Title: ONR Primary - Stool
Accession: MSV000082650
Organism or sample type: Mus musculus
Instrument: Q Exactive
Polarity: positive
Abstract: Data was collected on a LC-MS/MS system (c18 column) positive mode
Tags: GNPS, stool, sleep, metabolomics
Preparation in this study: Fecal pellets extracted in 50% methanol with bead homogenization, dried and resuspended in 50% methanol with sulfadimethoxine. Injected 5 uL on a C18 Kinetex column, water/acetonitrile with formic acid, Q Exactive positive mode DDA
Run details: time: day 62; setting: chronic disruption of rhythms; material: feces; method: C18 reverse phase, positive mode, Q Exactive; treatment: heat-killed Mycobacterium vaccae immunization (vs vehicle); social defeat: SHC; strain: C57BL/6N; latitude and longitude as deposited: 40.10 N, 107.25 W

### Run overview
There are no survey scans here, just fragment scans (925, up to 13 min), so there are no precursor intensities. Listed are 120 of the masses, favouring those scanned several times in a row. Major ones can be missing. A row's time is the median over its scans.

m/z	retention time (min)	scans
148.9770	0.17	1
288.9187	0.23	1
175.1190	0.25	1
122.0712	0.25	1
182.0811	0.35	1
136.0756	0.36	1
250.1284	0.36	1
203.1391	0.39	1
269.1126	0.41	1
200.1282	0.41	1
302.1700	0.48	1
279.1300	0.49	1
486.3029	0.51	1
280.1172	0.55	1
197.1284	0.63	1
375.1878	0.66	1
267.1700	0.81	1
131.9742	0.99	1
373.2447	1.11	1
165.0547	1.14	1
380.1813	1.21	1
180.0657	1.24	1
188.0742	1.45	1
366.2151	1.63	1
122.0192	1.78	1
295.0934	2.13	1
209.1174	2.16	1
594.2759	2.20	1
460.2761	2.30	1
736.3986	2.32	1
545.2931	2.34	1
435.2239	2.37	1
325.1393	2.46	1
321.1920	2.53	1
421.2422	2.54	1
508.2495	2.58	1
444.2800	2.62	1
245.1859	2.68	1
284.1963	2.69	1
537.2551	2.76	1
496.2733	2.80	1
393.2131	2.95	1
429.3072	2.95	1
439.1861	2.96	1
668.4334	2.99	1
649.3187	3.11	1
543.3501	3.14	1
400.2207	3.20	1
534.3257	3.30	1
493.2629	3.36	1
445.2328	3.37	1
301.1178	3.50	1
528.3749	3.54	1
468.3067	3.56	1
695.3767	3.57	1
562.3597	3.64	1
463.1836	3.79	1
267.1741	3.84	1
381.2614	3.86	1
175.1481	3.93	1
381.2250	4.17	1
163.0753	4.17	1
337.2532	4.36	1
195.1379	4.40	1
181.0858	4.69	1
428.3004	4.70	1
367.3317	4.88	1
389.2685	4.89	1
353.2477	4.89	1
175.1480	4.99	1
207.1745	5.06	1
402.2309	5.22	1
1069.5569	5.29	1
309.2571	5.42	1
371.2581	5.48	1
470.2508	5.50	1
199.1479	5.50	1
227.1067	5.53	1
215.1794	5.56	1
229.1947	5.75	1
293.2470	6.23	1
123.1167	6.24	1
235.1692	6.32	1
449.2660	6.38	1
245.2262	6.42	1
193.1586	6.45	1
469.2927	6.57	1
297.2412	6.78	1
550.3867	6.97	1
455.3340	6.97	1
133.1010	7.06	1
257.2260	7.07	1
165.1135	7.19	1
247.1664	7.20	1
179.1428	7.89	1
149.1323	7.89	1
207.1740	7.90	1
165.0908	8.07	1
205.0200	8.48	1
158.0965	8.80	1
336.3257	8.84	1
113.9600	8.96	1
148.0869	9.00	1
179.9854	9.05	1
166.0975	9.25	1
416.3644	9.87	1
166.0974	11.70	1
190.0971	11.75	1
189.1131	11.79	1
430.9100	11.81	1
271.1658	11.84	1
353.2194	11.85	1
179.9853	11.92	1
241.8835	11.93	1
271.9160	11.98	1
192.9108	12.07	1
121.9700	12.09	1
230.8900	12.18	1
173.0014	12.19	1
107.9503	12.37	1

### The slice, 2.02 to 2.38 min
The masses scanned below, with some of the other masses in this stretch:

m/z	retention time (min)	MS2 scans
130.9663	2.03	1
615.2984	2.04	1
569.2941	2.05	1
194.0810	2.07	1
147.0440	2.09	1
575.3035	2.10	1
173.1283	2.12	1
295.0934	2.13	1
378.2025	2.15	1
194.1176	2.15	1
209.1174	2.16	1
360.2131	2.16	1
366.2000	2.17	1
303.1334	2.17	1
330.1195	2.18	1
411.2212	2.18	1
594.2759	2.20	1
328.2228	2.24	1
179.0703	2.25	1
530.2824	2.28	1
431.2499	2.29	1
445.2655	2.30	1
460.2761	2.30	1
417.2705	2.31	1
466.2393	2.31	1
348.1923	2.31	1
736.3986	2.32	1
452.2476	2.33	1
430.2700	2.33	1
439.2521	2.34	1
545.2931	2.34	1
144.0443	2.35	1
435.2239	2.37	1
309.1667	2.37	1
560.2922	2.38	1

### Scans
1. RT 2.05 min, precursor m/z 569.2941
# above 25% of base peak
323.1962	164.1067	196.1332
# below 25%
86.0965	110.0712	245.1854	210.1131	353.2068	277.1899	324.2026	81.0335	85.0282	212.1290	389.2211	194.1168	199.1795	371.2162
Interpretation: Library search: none. No formula scored well. By mass alone: 110.0712 C5H8N3+, 86.0965 C5H12N+. Often a marker: 86.0965 (leucine or isoleucine immonium); isomers are possible.

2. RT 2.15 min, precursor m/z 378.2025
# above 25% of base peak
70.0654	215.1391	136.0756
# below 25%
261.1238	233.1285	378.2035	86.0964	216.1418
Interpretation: Tentatively Tyr-Pro-Val, CC(C)C(NC(=O)C1CCCN1C(=O)C(N)Cc1ccc(O)cc1)C(=O)O or a related isomer (C19H27N3O5, [M+H]+). Confidence 0.70. Likely class: Carboxylic acids and derivatives.
Peak formulas, by exact mass: m/z 70.0654 C4H8N+ | m/z 136.0756 C8H10NO+ | m/z 215.1391 C10H19N2O3+ | m/z 233.1285 C13H17N2O2+ | m/z 261.1238 C14H17N2O3+ | m/z 378.2035 precursor

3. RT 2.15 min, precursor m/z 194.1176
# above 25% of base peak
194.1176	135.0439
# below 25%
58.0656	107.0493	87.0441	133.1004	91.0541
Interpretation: Tentatively (4-carboxyphenyl)methyl-trimethylazanium, C[N+](C)(C)Cc1ccc(C(=O)O)cc1 (C11H16NO2, [M]+). Confidence 0.57.
Candidates for C11H16NO2 [M]+, with the chance of each: 57% (4-carboxyphenyl)methyl-trimethylazanium, C[N+](C)(C)Cc1ccc(C(=O)O)cc1 | 6% (3-carboxyphenyl)methyl-trimethylazanium, C[N+](C)(C)Cc1cccc(C(=O)O)c1 | 37% other
Peak formulas, by exact mass: m/z 58.0656 C3H8N+ | m/z 107.0493 C7H7O+ (C4H9NO lost) | m/z 135.0439 C8H7O2+ (C3H9N lost) | m/z 194.1176 precursor

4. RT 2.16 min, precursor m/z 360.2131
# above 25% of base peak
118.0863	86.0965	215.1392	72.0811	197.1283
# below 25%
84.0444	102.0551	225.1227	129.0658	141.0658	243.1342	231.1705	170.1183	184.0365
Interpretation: Tentatively Glu-Ile-Val, CCC(C)C(NC(=O)C(N)CCC(=O)O)C(=O)NC(C(=O)O)C(C)C or a related isomer (C16H29N3O6, [M+H]+). Confidence 0.52. Likely class: Polypeptides.
Candidates for C16H29N3O6 [M+H]+, with the chance of each: 34% Glu-Ile-Val, CCC(C)C(NC(=O)C(N)CCC(=O)O)C(=O)NC(C(=O)O)C(C)C | 9% Glu-Leu-Val, CC(C)CC(NC(=O)C(N)CCC(=O)O)C(=O)NC(C(=O)O)C(C)C | 57% other
Peak formulas, by exact mass: m/z 72.0811 C4H10N+ | m/z 84.0444 C4H6NO+ | m/z 86.0965 C5H12N+ | m/z 102.0551 C4H8NO2+ | m/z 118.0863 C5H12NO2+ | m/z 129.0658 C5H9N2O2+ | m/z 141.0658 C6H9N2O2+ | m/z 170.1183 C9H16NO2+ | m/z 197.1283 C10H17N2O2+ | m/z 215.1392 C10H19N2O3+ | m/z 225.1227 C11H17N2O3+ | m/z 231.1705 C11H23N2O3+ | m/z 243.1342 C11H19N2O4+

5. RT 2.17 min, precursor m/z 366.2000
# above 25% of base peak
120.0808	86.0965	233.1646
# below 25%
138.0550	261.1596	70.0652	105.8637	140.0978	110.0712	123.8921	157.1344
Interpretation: Tentatively Phe-Leu-Ser, CC(C)CC(NC(=O)C(N)Cc1ccccc1)C(=O)NC(CO)C(=O)O or a related isomer (C18H27N3O5, [M+H]+). Confidence 0.53.
Candidates for C18H27N3O5 [M+H]+, with the chance of each: 17% Phe-Ile-Ser, CCC(C)C(NC(=O)C(N)Cc1ccccc1)C(=O)NC(CO)C(=O)O | 17% Phe-Leu-Ser, CC(C)CC(NC(=O)C(N)Cc1ccccc1)C(=O)NC(CO)C(=O)O | 3% Leu-Phe-Ser, CC(C)CC(N)C(=O)NC(Cc1ccccc1)C(=O)NC(CO)C(=O)O | 63% other
Peak formulas, by exact mass: m/z 70.0652 C4H8N+ | m/z 86.0965 C5H12N+ | m/z 120.0808 C8H10N+ | m/z 138.0550 C7H8NO2+ | m/z 233.1646 C14H21N2O+ | m/z 261.1596 C15H21N2O2+

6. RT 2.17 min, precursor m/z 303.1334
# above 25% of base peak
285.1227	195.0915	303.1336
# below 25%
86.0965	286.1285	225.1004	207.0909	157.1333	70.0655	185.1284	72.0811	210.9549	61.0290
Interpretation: Tentatively Aspergillspin B, OCC(O)C(O)CC(O)c1nccc2c1[nH]c1ccccc12 (C16H18N2O4, [M+H]+). Confidence 0.67.
Candidates for C16H18N2O4 [M+H]+, with the chance of each: 67% Aspergillspin B, OCC(O)C(O)CC(O)c1nccc2c1[nH]c1ccccc12 | 33% other
Peak formulas, by exact mass: m/z 86.0965 C5H12N+ | m/z 195.0915 C13H11N2+ | m/z 207.0909 C14H11N2+ | m/z 285.1227 C16H17N2O3+ (H2O lost) | m/z 303.1336 precursor

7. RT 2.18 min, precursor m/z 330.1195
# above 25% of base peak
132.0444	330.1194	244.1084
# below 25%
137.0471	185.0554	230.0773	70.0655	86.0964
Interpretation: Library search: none. No formula scored well. By mass alone: 70.0655 C4H8N+.

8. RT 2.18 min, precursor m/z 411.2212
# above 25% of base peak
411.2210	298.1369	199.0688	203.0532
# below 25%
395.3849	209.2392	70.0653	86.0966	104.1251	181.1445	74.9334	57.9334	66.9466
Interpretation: Ion C17H32N4NaO6+, likely [M+Na]+ of C17H32N4O6; structure open. Another ion of the same compound would help confirm this. Confidence 0.76.
Peak formulas, by exact mass: m/z 70.0653 C4H8N+ | m/z 86.0966 C5H12N+ | m/z 181.1445 C9H17N4+ | m/z 199.0688 C6H12N2NaO4+ | m/z 298.1369 C11H21N3NaO5+ | m/z 411.2210 precursor

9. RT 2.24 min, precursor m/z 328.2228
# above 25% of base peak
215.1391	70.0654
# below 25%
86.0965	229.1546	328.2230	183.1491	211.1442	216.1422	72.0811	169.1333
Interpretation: Ion C16H30N3O4+, likely [M+H]+ of C16H29N3O4; structure open. Confidence 1.00. Likely class: Carboxylic acids and derivatives.
Candidates for C16H29N3O4 [M+H]+, with the chance of each: 28% Ile-Pro-Val, CCC(C)C(N)C(=O)N1CCCC1C(=O)NC(C(=O)O)C(C)C | 10% Leu-Pro-Val, CC(C)CC(N)C(=O)N1CCCC1C(=O)NC(C(=O)O)C(C)C | 3% CCC(C)C(NC(=O)C1CCCN1C(=O)C(N)C(C)C)C(=O)O | 59% other
Peak formulas, by exact mass: m/z 70.0654 C4H8N+ | m/z 72.0811 C4H10N+ | m/z 86.0965 C5H12N+ | m/z 183.1491 C10H19N2O+ | m/z 211.1442 C11H19N2O2+ | m/z 215.1391 C10H19N2O3+ | m/z 229.1546 C11H21N2O3+ (C5H9NO lost) | m/z 328.2230 precursor

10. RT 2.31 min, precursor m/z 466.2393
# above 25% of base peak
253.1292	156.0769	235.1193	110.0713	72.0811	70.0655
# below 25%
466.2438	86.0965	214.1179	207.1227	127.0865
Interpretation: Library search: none. No formula scored well. By mass alone: 156.0769 C6H10N3O2+, 127.0865 C6H11N2O+, 110.0713 C5H8N3+, 86.0965 C5H12N+, 72.0811 C4H10N+, 70.0655 C4H8N+. Often a marker: 110.0713 (histidine immonium), 70.0655 (proline immonium); isomers are possible.

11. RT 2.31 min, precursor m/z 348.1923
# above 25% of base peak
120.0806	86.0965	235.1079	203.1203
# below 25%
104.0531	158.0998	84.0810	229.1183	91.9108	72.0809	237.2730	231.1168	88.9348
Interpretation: Ion formula probably C18H26N3O4+. Another ion of the same compound would help confirm this. Confidence 0.50.
Peak formulas, by exact mass: m/z 72.0809 C4H10N+ | m/z 84.0810 C5H10N+ | m/z 86.0965 C5H12N+ | m/z 120.0806 C8H10N+ | m/z 229.1183 C10H17N2O4+ | m/z 235.1079 C12H15N2O3+

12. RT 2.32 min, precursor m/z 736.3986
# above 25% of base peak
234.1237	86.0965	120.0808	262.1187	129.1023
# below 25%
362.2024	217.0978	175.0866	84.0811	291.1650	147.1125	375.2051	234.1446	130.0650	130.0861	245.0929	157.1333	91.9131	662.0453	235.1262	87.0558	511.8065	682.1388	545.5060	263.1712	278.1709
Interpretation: Ion C33H54N9O10+, likely [M+H]+ of C33H53N9O10; structure open. Confidence 0.85. Likely class: Polypeptides.
Candidates for C33H53N9O10 [M+H]+, with the chance of each: 16% CC(C)CC(NC(=O)C(Cc1ccccc1)NC(=O)C(N)CC(N)=O)C(=O)NC(C)C(=O)NCC(=O)NC(CO)C(=O)NC(CCCCN)C(=O)O (in silico) | 84% other
Peak formulas, by exact mass: m/z 84.0811 C5H10N+ | m/z 86.0965 C5H12N+ | m/z 87.0558 C3H7N2O+ | m/z 120.0808 C8H10N+ | m/z 129.1023 C6H13N2O+ | m/z 130.0650 C9H8N+ | m/z 130.0861 C6H12NO2+ | m/z 147.1125 C6H15N2O2+ | m/z 157.1333 C8H17N2O+ | m/z 175.0866 C10H11N2O+ | m/z 217.0978 C12H13N2O2+ | m/z 234.1237 C12H16N3O2+ | m/z 234.1446 C9H20N3O4+ | m/z 245.0929 C13H13N2O3+ | m/z 262.1187 C13H16N3O3+ | m/z 375.2051 C20H23N8+

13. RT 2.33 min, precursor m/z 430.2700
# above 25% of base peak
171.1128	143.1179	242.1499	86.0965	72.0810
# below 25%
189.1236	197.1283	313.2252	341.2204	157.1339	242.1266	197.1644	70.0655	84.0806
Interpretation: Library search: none. Candidate ion formulas, none certain: C24H36N3O4+ 0.81. Top candidate: [M+H]+ of C24H35N3O4. If C24H36N3O4+: fragment formulas: 242.1499 C11H20N3O3+, 197.1283 C10H17N2O2+, 189.1236 C8H17N2O3+, 171.1128 C8H15N2O2+, 143.1179 C7H15N2O+, 86.0965 C5H12N+, 72.0810 C4H10N+.

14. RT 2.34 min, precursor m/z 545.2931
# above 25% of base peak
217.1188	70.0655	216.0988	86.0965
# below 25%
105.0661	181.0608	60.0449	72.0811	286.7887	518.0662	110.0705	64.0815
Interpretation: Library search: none. Candidate ion formulas, none certain: C23H41N6O9+ 0.13. By mass alone: 105.0661 C3H9N2O2+, 86.0965 C5H12N+, 72.0811 C4H10N+, 70.0655 C4H8N+, 60.0449 C2H6NO+. Often a marker: 86.0965 (leucine or isoleucine immonium), 70.0655 (proline immonium); isomers are possible.

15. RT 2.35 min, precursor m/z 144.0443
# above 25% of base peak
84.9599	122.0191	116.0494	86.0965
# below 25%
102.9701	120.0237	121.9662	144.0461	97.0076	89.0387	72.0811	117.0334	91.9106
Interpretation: Ion formula C9H6NO+; adduct and structure open. Much of the strong signal is not assigned to this ion.

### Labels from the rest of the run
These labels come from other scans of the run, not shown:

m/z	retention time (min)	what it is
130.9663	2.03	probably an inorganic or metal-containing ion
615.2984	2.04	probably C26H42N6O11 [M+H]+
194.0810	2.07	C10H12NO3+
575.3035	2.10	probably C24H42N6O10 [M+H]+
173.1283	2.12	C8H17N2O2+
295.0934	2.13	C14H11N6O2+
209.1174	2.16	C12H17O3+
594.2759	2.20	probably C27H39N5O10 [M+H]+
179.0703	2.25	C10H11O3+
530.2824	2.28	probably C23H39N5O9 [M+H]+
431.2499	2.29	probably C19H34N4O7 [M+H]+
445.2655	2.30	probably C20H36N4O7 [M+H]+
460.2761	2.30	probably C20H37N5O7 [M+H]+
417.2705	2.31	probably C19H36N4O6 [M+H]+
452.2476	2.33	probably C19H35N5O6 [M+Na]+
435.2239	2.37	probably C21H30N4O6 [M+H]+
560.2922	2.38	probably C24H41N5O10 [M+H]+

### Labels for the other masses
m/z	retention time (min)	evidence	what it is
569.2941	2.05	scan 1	unassigned
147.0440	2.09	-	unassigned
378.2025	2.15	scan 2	tentatively Tyr-Pro-Val or an isomer, C19H27N3O5 [M+H]+
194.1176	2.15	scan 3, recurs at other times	tentatively (4-carboxyphenyl)methyl-trimethylazanium, C11H16NO2 [M]+, usually a lab contaminant (perhaps background, or a peak's tail)
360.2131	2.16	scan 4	tentatively Glu-Ile-Val or an isomer, C16H29N3O6 [M+H]+
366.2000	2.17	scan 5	tentatively Phe-Leu-Ser or an isomer, C18H27N3O5 [M+H]+
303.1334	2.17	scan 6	tentatively Aspergillspin B, C16H18N2O4 [M+H]+
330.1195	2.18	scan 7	unassigned
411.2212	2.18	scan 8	probably C17H32N4O6 [M+Na]+
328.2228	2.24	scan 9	probably C16H29N3O4 [M+H]+
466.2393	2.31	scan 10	unassigned
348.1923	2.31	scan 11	tentatively C18H26N3O4+
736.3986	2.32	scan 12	probably C33H53N9O10 [M+H]+
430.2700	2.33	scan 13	unassigned
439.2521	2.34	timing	probably [M+Na]+ of the molecule that gives 417.2705 (C19H36N4O6)
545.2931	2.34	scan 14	unassigned
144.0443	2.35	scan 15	probably C9H6NO+ (the spectrum may be mixed)
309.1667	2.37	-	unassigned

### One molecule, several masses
- At 2.31 min, 2 masses probably come from one molecule, C19H36N4O6: 417.2705 [M+H]+ and 439.2521 [M+Na]+.